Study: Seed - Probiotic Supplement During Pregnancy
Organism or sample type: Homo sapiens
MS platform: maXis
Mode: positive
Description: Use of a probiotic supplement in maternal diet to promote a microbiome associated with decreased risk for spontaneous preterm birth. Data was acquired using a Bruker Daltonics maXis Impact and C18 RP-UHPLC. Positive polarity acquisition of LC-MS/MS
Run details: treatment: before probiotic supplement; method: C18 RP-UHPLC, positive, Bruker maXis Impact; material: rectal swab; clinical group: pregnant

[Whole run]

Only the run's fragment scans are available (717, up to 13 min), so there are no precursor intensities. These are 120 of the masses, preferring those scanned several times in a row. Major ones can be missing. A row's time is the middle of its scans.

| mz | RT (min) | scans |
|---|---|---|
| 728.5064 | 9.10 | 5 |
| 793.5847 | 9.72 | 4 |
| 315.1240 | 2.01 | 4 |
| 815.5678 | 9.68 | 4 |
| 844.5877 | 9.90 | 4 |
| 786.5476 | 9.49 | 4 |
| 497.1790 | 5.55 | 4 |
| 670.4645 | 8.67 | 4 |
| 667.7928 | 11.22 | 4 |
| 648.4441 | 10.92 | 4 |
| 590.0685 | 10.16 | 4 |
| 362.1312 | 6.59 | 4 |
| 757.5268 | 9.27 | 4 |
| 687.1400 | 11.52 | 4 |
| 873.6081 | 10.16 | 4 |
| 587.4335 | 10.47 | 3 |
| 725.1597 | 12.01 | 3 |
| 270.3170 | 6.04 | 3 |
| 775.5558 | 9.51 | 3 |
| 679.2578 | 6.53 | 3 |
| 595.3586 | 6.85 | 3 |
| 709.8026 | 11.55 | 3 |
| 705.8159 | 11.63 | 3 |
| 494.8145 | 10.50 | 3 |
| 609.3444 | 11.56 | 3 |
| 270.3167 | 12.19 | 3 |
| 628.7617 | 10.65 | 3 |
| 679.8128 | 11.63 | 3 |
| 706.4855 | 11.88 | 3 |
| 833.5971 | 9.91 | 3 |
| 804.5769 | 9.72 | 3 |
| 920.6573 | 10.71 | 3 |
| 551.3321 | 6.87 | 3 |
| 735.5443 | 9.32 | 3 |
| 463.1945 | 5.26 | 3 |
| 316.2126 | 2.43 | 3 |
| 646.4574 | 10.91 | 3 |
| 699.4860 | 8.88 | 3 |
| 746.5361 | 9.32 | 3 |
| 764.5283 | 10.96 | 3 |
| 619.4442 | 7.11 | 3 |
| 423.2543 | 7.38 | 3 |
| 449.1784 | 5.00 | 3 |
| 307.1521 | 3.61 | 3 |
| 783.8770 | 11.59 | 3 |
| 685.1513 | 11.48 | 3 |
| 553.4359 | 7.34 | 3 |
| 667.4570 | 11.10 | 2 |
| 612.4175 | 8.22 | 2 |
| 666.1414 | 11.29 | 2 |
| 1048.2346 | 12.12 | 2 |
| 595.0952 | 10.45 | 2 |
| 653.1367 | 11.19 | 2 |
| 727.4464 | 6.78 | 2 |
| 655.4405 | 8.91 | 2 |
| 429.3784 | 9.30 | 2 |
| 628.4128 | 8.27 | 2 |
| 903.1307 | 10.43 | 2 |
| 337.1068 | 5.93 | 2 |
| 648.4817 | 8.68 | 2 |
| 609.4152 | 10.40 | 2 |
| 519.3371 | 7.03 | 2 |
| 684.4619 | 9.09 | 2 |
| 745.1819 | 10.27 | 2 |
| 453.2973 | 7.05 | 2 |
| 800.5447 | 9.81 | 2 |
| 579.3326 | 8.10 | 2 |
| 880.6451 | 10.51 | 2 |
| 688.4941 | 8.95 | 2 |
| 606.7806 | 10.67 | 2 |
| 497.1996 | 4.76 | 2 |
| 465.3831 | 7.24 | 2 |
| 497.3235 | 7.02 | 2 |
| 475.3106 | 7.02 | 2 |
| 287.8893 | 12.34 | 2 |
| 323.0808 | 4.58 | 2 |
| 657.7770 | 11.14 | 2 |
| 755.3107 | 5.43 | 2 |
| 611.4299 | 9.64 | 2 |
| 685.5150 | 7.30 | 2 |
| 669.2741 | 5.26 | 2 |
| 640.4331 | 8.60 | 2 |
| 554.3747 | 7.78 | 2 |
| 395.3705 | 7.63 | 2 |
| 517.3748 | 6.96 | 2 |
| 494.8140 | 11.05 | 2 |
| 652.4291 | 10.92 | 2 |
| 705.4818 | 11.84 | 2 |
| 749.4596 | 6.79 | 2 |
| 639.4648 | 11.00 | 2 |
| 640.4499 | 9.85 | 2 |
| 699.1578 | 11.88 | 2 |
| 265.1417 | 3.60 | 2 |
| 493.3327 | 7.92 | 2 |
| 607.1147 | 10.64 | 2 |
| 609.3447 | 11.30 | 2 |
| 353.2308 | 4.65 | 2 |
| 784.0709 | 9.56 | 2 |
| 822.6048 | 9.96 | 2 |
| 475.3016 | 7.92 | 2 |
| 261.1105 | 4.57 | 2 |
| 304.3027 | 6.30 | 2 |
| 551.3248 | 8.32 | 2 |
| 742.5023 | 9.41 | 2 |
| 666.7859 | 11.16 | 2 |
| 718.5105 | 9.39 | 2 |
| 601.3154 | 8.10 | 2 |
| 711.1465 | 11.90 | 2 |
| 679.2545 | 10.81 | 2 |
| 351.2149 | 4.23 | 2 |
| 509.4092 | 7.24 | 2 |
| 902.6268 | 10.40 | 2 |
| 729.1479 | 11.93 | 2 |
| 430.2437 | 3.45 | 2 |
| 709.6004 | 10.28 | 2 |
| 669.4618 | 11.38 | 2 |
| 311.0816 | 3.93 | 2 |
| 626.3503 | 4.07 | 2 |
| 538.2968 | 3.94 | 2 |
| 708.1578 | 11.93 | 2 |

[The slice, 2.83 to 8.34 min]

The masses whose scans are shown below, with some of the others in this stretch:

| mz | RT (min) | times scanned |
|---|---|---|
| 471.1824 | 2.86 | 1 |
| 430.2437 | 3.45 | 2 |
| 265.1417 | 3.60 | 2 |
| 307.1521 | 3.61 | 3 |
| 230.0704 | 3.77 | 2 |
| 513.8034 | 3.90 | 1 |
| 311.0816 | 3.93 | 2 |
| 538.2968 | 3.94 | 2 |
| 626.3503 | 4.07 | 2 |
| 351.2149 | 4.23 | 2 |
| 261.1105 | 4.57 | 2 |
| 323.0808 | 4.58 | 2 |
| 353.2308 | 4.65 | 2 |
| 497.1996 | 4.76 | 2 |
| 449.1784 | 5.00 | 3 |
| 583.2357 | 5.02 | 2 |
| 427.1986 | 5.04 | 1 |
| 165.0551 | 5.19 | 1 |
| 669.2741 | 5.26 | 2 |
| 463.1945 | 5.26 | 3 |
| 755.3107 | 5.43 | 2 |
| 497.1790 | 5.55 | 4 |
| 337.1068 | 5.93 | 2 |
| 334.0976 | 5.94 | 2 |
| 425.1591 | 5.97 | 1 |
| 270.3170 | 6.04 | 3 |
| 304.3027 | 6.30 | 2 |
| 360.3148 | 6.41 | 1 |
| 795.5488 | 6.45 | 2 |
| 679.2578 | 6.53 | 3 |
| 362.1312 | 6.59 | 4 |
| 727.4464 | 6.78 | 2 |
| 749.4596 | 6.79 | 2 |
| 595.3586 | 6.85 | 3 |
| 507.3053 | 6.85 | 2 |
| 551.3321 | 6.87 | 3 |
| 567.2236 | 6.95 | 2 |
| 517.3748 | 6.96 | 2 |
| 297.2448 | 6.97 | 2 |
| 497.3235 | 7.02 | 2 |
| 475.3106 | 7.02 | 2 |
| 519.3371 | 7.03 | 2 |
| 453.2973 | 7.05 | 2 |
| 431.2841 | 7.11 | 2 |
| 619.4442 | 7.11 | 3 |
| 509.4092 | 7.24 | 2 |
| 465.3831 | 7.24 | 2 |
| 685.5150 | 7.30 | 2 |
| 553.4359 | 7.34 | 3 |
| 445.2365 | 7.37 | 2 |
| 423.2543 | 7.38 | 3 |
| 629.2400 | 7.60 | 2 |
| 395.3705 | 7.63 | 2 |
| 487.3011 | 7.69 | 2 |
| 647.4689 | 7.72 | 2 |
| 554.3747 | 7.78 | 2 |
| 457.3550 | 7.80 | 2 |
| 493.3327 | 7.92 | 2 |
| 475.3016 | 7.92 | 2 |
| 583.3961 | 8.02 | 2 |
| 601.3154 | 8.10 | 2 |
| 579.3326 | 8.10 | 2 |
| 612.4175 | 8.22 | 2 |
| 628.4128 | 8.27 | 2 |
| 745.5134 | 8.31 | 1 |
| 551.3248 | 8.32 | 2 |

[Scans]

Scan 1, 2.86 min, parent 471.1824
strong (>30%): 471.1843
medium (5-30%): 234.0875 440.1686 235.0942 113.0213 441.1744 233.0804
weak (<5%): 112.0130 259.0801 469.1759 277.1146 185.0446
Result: Likely formula C20H32O11 ([M+Na]+, ion C20H32NaO11+). Estimated probability 0.95.
Annotated peaks: 113.0213 C3H6NaO3+; 185.0446 C8H9O5+; 441.1744 C19H30NaO10+ (CH2O lost); 471.1843 precursor
Candidates for C20H32O11 [M+Na]+, with the chance of each: COc1cc(CCCO)cc(OC)c1OC(CO)COC1OC(CO)C(O)C(O)C1O (in silico) 0.16; COc1cc(OC(CO)COC2OC(CO)C(O)C(O)C2O)c(OC)cc1CCCO 0.08; something else 0.76

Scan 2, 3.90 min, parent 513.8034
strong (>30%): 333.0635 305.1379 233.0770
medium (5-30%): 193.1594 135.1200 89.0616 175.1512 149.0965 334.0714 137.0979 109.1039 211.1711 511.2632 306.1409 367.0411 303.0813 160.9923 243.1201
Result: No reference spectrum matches. No formula scored well. Small ions: 137.0979 C9H13O+, 89.0616 C4H9O2+. Possible markers: 89.0616 (polyethylene glycol unit).

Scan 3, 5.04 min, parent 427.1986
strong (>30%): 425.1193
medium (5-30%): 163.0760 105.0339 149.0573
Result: Tentative composition C21H31O9+. This ion alone may not settle the call. Much of the strong signal is not assigned to this ion.

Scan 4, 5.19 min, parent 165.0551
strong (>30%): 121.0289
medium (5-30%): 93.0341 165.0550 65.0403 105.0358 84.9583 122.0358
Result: Formula only (level 4): ion C9H9O3+; adduct uncertain.
Annotated peaks: 65.0403 C5H5+ (C4H4O3 lost); 93.0341 C6H5O+ (C3H4O2 lost); 121.0289 C7H5O2+ (C2H4O lost); 165.0550 precursor

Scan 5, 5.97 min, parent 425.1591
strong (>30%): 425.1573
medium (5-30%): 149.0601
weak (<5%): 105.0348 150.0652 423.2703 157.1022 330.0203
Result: [M+Na]+ of C22H26O7; best candidate, uncertain: 2-[2-[2-(2-benzoyloxyethoxy)ethoxy]ethoxy]ethyl benzoate, O=C(OCCOCCOCCOCCOC(=O)c1ccccc1)c1ccccc1. Estimated probability 0.54.
Annotated peaks: 105.0348 C7H5O+; 149.0601 C9H9O2+; 157.1022 C12H13+; 425.1573 precursor
Candidates for C22H26O7 [M+Na]+, with the chance of each: 2-[2-[2-(2-benzoyloxyethoxy)ethoxy]ethoxy]ethyl benzoate, O=C(OCCOCCOCCOCCOC(=O)c1ccccc1)c1ccccc1 0.54; something else 0.46

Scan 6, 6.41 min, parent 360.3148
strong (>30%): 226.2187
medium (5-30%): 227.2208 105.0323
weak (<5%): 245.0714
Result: Tentative composition C20H42NO4+. Estimated probability 0.60.
Annotated peaks: 105.0323 C7H5O+; 226.2187 C14H28NO+ (C6H14O3 lost)
Candidates for C20H41NO4 [M+H]+, with the chance of each: N-[2-[2-(2-hydroxypropoxy)propoxy]ethyl]dodecanamide, CCCCCCCCCCCC(=O)NCCOCC(C)OCC(C)O 0.13; something else 0.87

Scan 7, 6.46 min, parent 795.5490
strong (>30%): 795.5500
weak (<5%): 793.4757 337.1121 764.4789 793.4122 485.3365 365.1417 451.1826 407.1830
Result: Tentative composition C39H80NaO14+. This ion alone may not settle the call.

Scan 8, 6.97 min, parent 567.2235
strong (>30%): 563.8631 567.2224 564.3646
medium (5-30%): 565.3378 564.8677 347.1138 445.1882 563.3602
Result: Tentative composition C29H36NaO10+. This scan alone may not settle the call. Much of the strong signal is not assigned to this ion.

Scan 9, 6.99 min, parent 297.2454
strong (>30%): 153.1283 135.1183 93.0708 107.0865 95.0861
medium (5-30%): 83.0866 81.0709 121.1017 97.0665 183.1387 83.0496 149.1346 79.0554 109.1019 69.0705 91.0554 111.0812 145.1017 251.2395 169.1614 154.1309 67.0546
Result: Composition C18H33O3+; not identified further. Estimated probability 1.00.
Annotated peaks: 67.0546 C5H7+; 69.0705 C5H9+; 79.0554 C6H7+; 81.0709 C6H9+; 83.0496 C5H7O+; 83.0866 C6H11+; 91.0554 C7H7+; 93.0708 C7H9+; 95.0861 C7H11+; 97.0665 C6H9O+; 107.0865 C8H11+ (C10H22O3 lost); 109.1019 C8H13+ (C10H20O3 lost); 111.0812 C7H11O+ (C11H22O2 lost); 121.1017 C9H13+ (C9H20O3 lost); 135.1183 C10H15+ (C8H18O3 lost); 145.1017 C11H13+; 153.1283 C10H17O+ (C8H16O2 lost); 183.1387 C11H19O2+ (C7H14O lost); 251.2395 C17H31O+ (CH2O2 lost)

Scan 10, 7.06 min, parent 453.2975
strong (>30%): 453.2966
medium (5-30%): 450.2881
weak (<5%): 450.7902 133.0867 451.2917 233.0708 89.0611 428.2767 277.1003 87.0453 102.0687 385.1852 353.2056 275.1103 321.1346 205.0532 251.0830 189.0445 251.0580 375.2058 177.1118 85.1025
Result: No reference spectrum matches. No formula scored well. Small ions: 89.0611 C4H9O2+, 87.0453 C4H7O2+, 85.1025 C6H13+. Possible markers: 89.0611 (polyethylene glycol unit).

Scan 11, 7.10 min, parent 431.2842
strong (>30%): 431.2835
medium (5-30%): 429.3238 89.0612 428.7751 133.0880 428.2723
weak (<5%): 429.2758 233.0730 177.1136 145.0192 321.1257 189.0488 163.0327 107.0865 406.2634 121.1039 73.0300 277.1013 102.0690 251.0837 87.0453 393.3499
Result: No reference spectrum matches. No formula scored well. Small ions: 107.0865 C8H11+, 89.0612 C4H9O2+, 87.0453 C4H7O2+, 73.0300 C3H5O2+. Possible markers: 89.0612 (polyethylene glycol unit).

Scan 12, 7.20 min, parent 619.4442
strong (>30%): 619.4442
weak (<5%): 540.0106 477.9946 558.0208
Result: Tentative composition C31H64NaO10+. This ion alone may not settle the call.

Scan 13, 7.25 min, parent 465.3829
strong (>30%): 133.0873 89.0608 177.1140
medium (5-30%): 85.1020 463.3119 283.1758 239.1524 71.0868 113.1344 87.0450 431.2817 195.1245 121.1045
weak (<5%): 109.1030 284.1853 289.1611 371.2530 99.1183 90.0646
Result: [M+H]+ of C25H52O7; a weak lead is CCCCCCCCCCCCCOCCOCCOCCOCCOCCOCCO or something close to it. Estimated probability 0.50. Likely class: Organooxygen compounds.
Annotated peaks: 71.0868 C5H11+; 85.1020 C6H13+; 87.0450 C4H7O2+; 99.1183 C7H15+; 109.1030 C8H13+; 113.1344 C8H17+; 195.1245 C8H19O5+; 283.1758 C12H27O7+ (C13H26 lost)
Candidates for C25H52O7 [M+H]+, with the chance of each: CCCCCCCCCCCCCOCCOCCOCCOCCOCCOCCO 0.42; CC(C)CCCCCCCCCCOCCOCCOCCOCCOCCOCCO 0.05; something else 0.53

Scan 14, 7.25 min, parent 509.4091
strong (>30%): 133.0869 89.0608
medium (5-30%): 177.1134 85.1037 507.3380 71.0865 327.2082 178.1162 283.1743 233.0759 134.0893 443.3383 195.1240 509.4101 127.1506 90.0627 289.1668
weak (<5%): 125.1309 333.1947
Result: Tentative composition C27H57O8+. Estimated probability 0.52.
Annotated peaks: 71.0865 C5H11+; 125.1309 C9H17+; 195.1240 C8H19O5+; 283.1743 C12H27O7+; 443.3383 C25H47O6+; 509.4101 precursor
Candidates for C27H56O8 [M+H]+, with the chance of each: CCCCCCCCCCCCCOCCOCCOCCOCCOCCOCCOCCO 0.21; CC(C)CCCCCCCCCCOCCOCCOCCOCCOCCOCCOCCO 0.04; something else 0.75

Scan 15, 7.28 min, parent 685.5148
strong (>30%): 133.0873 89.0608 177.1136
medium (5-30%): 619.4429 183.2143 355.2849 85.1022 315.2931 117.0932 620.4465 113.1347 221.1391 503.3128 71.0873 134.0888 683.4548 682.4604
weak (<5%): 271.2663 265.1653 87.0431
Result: Tentative composition C35H73O12+. This scan alone may not settle the call. Estimated probability 0.65.
Annotated peaks: 71.0873 C5H11+; 85.1022 C6H13+; 87.0431 C4H7O2+; 89.0608 C4H9O2+; 133.0873 C6H13O3+; 177.1136 C8H17O4+; 221.1391 C10H21O5+; 265.1653 C12H25O6+; 271.2663 C17H35O2+; 315.2931 C19H39O3+; 355.2849 C21H39O4+; 503.3128 C22H47O12+ (C13H26 lost); 619.4429 C33H63O10+
Candidates for C35H72O12 [M+H]+, with the chance of each: CCCCCCCCCCCCCOCCOCCOCCOCCOCCOCCOCCOCCOCCOCCOCCO 0.27; CC(C)CCCCCCCCCCOCCOCCOCCOCCOCCOCCOCCOCCOCCOCCOCCO 0.03; something else 0.70

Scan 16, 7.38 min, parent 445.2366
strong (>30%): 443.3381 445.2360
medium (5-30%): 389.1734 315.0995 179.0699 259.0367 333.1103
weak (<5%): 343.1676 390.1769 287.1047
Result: Tentative composition C20H39NaO7P+. This scan alone may not settle the call.

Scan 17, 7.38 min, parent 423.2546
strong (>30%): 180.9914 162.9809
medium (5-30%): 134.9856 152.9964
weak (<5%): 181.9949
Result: [M+H]+ of C20H39O7P; best candidate, uncertain: dibutyl 2-dibutoxyphosphorylbutanedioate, CCCCOC(=O)CC(C(=O)OCCCC)P(=O)(OCCCC)OCCCC. Estimated probability 0.64.
Annotated peaks: 134.9856 C3H4O4P+; 152.9964 C3H6O5P+; 162.9809 C4H4O5P+; 180.9914 C4H6O6P+
Candidates for C20H39O7P [M+H]+, with the chance of each: dibutyl 2-dibutoxyphosphorylbutanedioate, CCCCOC(=O)CC(C(=O)OCCCC)P(=O)(OCCCC)OCCCC 0.64; something else 0.36

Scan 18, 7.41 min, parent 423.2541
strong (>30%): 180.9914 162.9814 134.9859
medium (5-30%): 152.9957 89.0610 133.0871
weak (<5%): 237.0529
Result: [M+H]+ of C20H39O7P; best candidate, uncertain: dibutyl 2-dibutoxyphosphorylbutanedioate, CCCCOC(=O)CC(C(=O)OCCCC)P(=O)(OCCCC)OCCCC. This scan alone may not settle the call. Estimated probability 0.55.
Annotated peaks: 89.0610 C4H9O2+; 133.0871 C6H13O3+; 134.9859 C3H4O4P+; 152.9957 C3H6O5P+; 180.9914 C4H6O6P+; 237.0529 C8H14O6P+ (C12H26O lost)
Candidates for C20H39O7P [M+H]+, with the chance of each: dibutyl 2-dibutoxyphosphorylbutanedioate, CCCCOC(=O)CC(C(=O)OCCCC)P(=O)(OCCCC)OCCCC 0.55; something else 0.45

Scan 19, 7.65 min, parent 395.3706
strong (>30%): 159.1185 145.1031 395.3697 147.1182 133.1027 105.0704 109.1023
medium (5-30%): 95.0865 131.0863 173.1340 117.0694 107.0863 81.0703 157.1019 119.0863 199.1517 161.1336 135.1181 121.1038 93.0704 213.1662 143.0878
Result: Likely formula C29H50O2 ([M+H-2H2O]+, ion C29H47+). Estimated probability 0.90. Likely class: Steroids and steroid derivatives.
Annotated peaks: 81.0703 C6H9+; 93.0704 C7H9+; 95.0865 C7H11+; 105.0704 C8H9+; 107.0863 C8H11+; 109.1023 C8H13+; 117.0694 C9H9+; 119.0863 C9H11+; 131.0863 C10H11+; 133.1027 C10H13+; 135.1181 C10H15+; 145.1031 C11H13+; 147.1182 C11H15+; 157.1019 C12H13+; 159.1185 C12H15+; 161.1336 C12H17+; 173.1340 C13H17+; 213.1662 C16H21+ (C13H26 lost); 395.3697 precursor

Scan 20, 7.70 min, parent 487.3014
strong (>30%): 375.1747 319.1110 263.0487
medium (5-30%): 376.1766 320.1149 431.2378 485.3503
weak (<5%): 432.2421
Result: [M+H]+ of C29H43O4P; best candidate, uncertain: CC(C)(C)c1cc2c(c(C(C)(C)C)c1)OP(=O)(O)Oc1c(cc(C(C)(C)C)cc1C(C)(C)C)C2. Estimated probability 0.58.
Annotated peaks: 319.1110 C17H20O4P+ (C12H24 lost); 375.1747 C21H28O4P+ (C8H16 lost); 431.2378 C25H36O4P+ (C4H8 lost)
Candidates for C29H43O4P [M+H]+, with the chance of each: CC(C)(C)c1cc2c(c(C(C)(C)C)c1)OP(=O)(O)Oc1c(cc(C(C)(C)C)cc1C(C)(C)C)C2 0.58; something else 0.42

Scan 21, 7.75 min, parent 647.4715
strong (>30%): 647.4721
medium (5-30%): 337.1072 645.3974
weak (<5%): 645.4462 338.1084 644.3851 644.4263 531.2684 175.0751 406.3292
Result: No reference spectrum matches. Formula candidates: C42H63O5+ 0.08.

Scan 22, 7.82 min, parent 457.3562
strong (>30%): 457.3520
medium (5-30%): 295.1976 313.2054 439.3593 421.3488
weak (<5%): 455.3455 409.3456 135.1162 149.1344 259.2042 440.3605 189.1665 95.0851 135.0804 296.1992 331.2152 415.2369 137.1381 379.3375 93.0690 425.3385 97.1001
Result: Tentative composition C30H47O3+. The selected precursor is its M+2 isotope peak.

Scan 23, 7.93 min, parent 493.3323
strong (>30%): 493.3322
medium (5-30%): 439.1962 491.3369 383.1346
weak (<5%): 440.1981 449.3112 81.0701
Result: Composition C30H46NaO4+; not identified further. This ion alone may not settle the call.

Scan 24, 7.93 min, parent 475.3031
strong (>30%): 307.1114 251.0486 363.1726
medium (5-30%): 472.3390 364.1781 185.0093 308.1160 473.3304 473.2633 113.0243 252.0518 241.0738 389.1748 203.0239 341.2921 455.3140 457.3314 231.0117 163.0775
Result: Tentative composition C28H44O4P+. This scan alone may not settle the call.

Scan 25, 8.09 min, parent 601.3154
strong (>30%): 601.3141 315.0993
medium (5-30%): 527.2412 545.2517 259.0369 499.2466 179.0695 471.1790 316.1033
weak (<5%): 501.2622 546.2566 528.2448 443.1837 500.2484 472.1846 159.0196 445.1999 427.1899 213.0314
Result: Tentative composition C28H51NaO10P+. This scan alone may not settle the call. Estimated probability 0.80.
Annotated peaks: 443.1837 C19H33NaO8P+ (C9H18O2 lost); 471.1790 C20H33NaO9P+ (C8H18O lost); 527.2412 C24H41NaO9P+ (C4H10O lost); 545.2517 C24H43NaO10P+ (C4H8 lost); 601.3141 precursor

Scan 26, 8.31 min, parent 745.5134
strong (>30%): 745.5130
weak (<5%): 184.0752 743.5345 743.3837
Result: Tentative composition C39H74N2O9P+. Estimated probability 0.54.
Candidates for C39H73N2O9P [M+H]+, with the chance of each: SM(d16:1/5-iso PGF2VI), CCCCCCCCCCCC=CC(O)C(COP(=O)([O-])OCC[N+](C)(C)C)NC(=O)CC=CCC1C(O)CC(O)C1C=CC(O)CCCCC 0.14; something else 0.86

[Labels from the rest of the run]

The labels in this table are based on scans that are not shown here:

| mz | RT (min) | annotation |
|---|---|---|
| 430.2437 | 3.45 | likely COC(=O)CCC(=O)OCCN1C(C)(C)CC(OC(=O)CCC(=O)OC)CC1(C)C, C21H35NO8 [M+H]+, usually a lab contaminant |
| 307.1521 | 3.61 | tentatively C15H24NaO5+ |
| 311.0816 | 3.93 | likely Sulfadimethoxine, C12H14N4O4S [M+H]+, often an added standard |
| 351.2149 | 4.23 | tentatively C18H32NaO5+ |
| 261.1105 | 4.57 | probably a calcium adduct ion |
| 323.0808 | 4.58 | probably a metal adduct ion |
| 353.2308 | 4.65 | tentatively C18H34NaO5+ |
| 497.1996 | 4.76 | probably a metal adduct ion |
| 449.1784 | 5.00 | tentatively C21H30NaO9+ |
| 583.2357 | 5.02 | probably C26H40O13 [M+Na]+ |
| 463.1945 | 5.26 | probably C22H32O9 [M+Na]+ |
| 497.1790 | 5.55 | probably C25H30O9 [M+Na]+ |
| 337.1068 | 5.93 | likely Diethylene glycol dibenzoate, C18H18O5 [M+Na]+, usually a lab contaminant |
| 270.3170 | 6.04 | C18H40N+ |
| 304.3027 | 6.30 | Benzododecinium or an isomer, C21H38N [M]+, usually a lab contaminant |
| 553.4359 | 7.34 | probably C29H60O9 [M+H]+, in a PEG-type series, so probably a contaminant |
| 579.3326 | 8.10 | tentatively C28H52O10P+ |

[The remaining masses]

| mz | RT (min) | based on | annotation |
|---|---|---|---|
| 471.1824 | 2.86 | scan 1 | probably C20H32O11 [M+Na]+ |
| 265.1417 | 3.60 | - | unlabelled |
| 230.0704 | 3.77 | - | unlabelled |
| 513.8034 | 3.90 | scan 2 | unlabelled |
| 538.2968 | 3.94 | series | likely an ethoxylated polymer, in a series with steps of C2H4O |
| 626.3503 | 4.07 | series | likely an ethoxylated polymer, in a series with steps of C2H4O |
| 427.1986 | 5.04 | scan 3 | tentatively C21H31O9+ (the spectrum may be mixed) |
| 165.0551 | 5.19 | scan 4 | C9H9O3+ |
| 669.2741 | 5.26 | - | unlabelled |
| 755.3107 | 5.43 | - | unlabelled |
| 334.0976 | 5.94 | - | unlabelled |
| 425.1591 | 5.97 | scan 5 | tentatively 2-[2-[2-(2-benzoyloxyethoxy)ethoxy]ethoxy]ethyl benzoate, C22H26O7 [M+Na]+, usually a lab contaminant |
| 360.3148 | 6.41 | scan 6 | tentatively C20H42NO4+ |
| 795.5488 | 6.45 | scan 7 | tentatively C39H80NaO14+ |
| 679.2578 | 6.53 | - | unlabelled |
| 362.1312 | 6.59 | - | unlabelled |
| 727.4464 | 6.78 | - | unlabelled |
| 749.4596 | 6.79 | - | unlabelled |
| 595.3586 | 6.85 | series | likely an ethoxylated polymer, in a series with steps of C2H4O |
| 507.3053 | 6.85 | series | likely an ethoxylated polymer, in a series with steps of C2H4O |
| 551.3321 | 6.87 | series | likely an ethoxylated polymer, in a series with steps of C2H4O |
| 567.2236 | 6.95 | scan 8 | tentatively C29H36NaO10+ (the spectrum may be mixed) |
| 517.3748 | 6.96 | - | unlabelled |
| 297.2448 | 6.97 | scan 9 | C18H33O3+ |
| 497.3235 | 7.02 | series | likely an ethoxylated polymer, in a series with steps of C2H4O |
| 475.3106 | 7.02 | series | likely an ethoxylated polymer, in a series with steps of C2H4O |
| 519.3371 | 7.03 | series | likely an ethoxylated polymer, in a series with steps of C2H4O |
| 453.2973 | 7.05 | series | likely an ethoxylated polymer, in a series with steps of C2H4O |
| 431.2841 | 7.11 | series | likely an ethoxylated polymer, in a series with steps of C2H4O |
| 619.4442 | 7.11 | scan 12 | tentatively C31H64NaO10+ |
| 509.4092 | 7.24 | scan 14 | tentatively C27H57O8+, in a PEG-type series, so probably a contaminant |
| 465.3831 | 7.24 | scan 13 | tentatively CCCCCCCCCCCCCOCCOCCOCCOCCOCCOCCO or an isomer, C25H52O7 [M+H]+, usually a lab contaminant |
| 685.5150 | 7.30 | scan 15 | tentatively C35H73O12+, in a PEG-type series, so probably a contaminant |
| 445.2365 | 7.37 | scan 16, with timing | probably [M+Na]+ of the molecule that gives 423.2543 (tentatively dibutyl 2-dibutoxyphosphorylbutanedioate), usually a lab contaminant |
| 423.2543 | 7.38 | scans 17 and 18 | tentatively dibutyl 2-dibutoxyphosphorylbutanedioate, C20H39O7P [M+H]+, usually a lab contaminant |
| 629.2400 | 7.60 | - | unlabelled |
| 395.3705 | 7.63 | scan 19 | probably C29H50O2 [M+H-2H2O]+ |
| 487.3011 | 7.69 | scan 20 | tentatively CC(C)(C)c1cc2c(c(C(C)(C)C)c1)OP(=O)(O)Oc1c(cc(C(C)(C)C)cc1C(C)(C)C)C2, C29H43O4P [M+H]+, usually a lab contaminant |
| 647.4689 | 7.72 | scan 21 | unlabelled |
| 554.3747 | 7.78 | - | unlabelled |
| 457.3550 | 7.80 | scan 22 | perhaps an isotope peak of C30H47O3+ |
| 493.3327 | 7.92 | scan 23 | probably C30H46NaO4+ |
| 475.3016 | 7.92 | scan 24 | tentatively C28H44O4P+ |
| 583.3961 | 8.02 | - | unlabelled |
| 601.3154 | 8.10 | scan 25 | tentatively C28H51NaO10P+ |
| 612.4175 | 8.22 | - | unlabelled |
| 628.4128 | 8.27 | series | likely an ethoxylated polymer, in a series with steps of C2H4O |
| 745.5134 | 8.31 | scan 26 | tentatively C39H74N2O9P+ |
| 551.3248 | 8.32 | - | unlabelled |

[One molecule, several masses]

- At 7.38 min, 2 masses probably come from one molecule, tentatively dibutyl 2-dibutoxyphosphorylbutanedioate (C20H39O7P), usually a lab contaminant: 423.2543 [M+H]+ and 445.2365 [M+Na]+.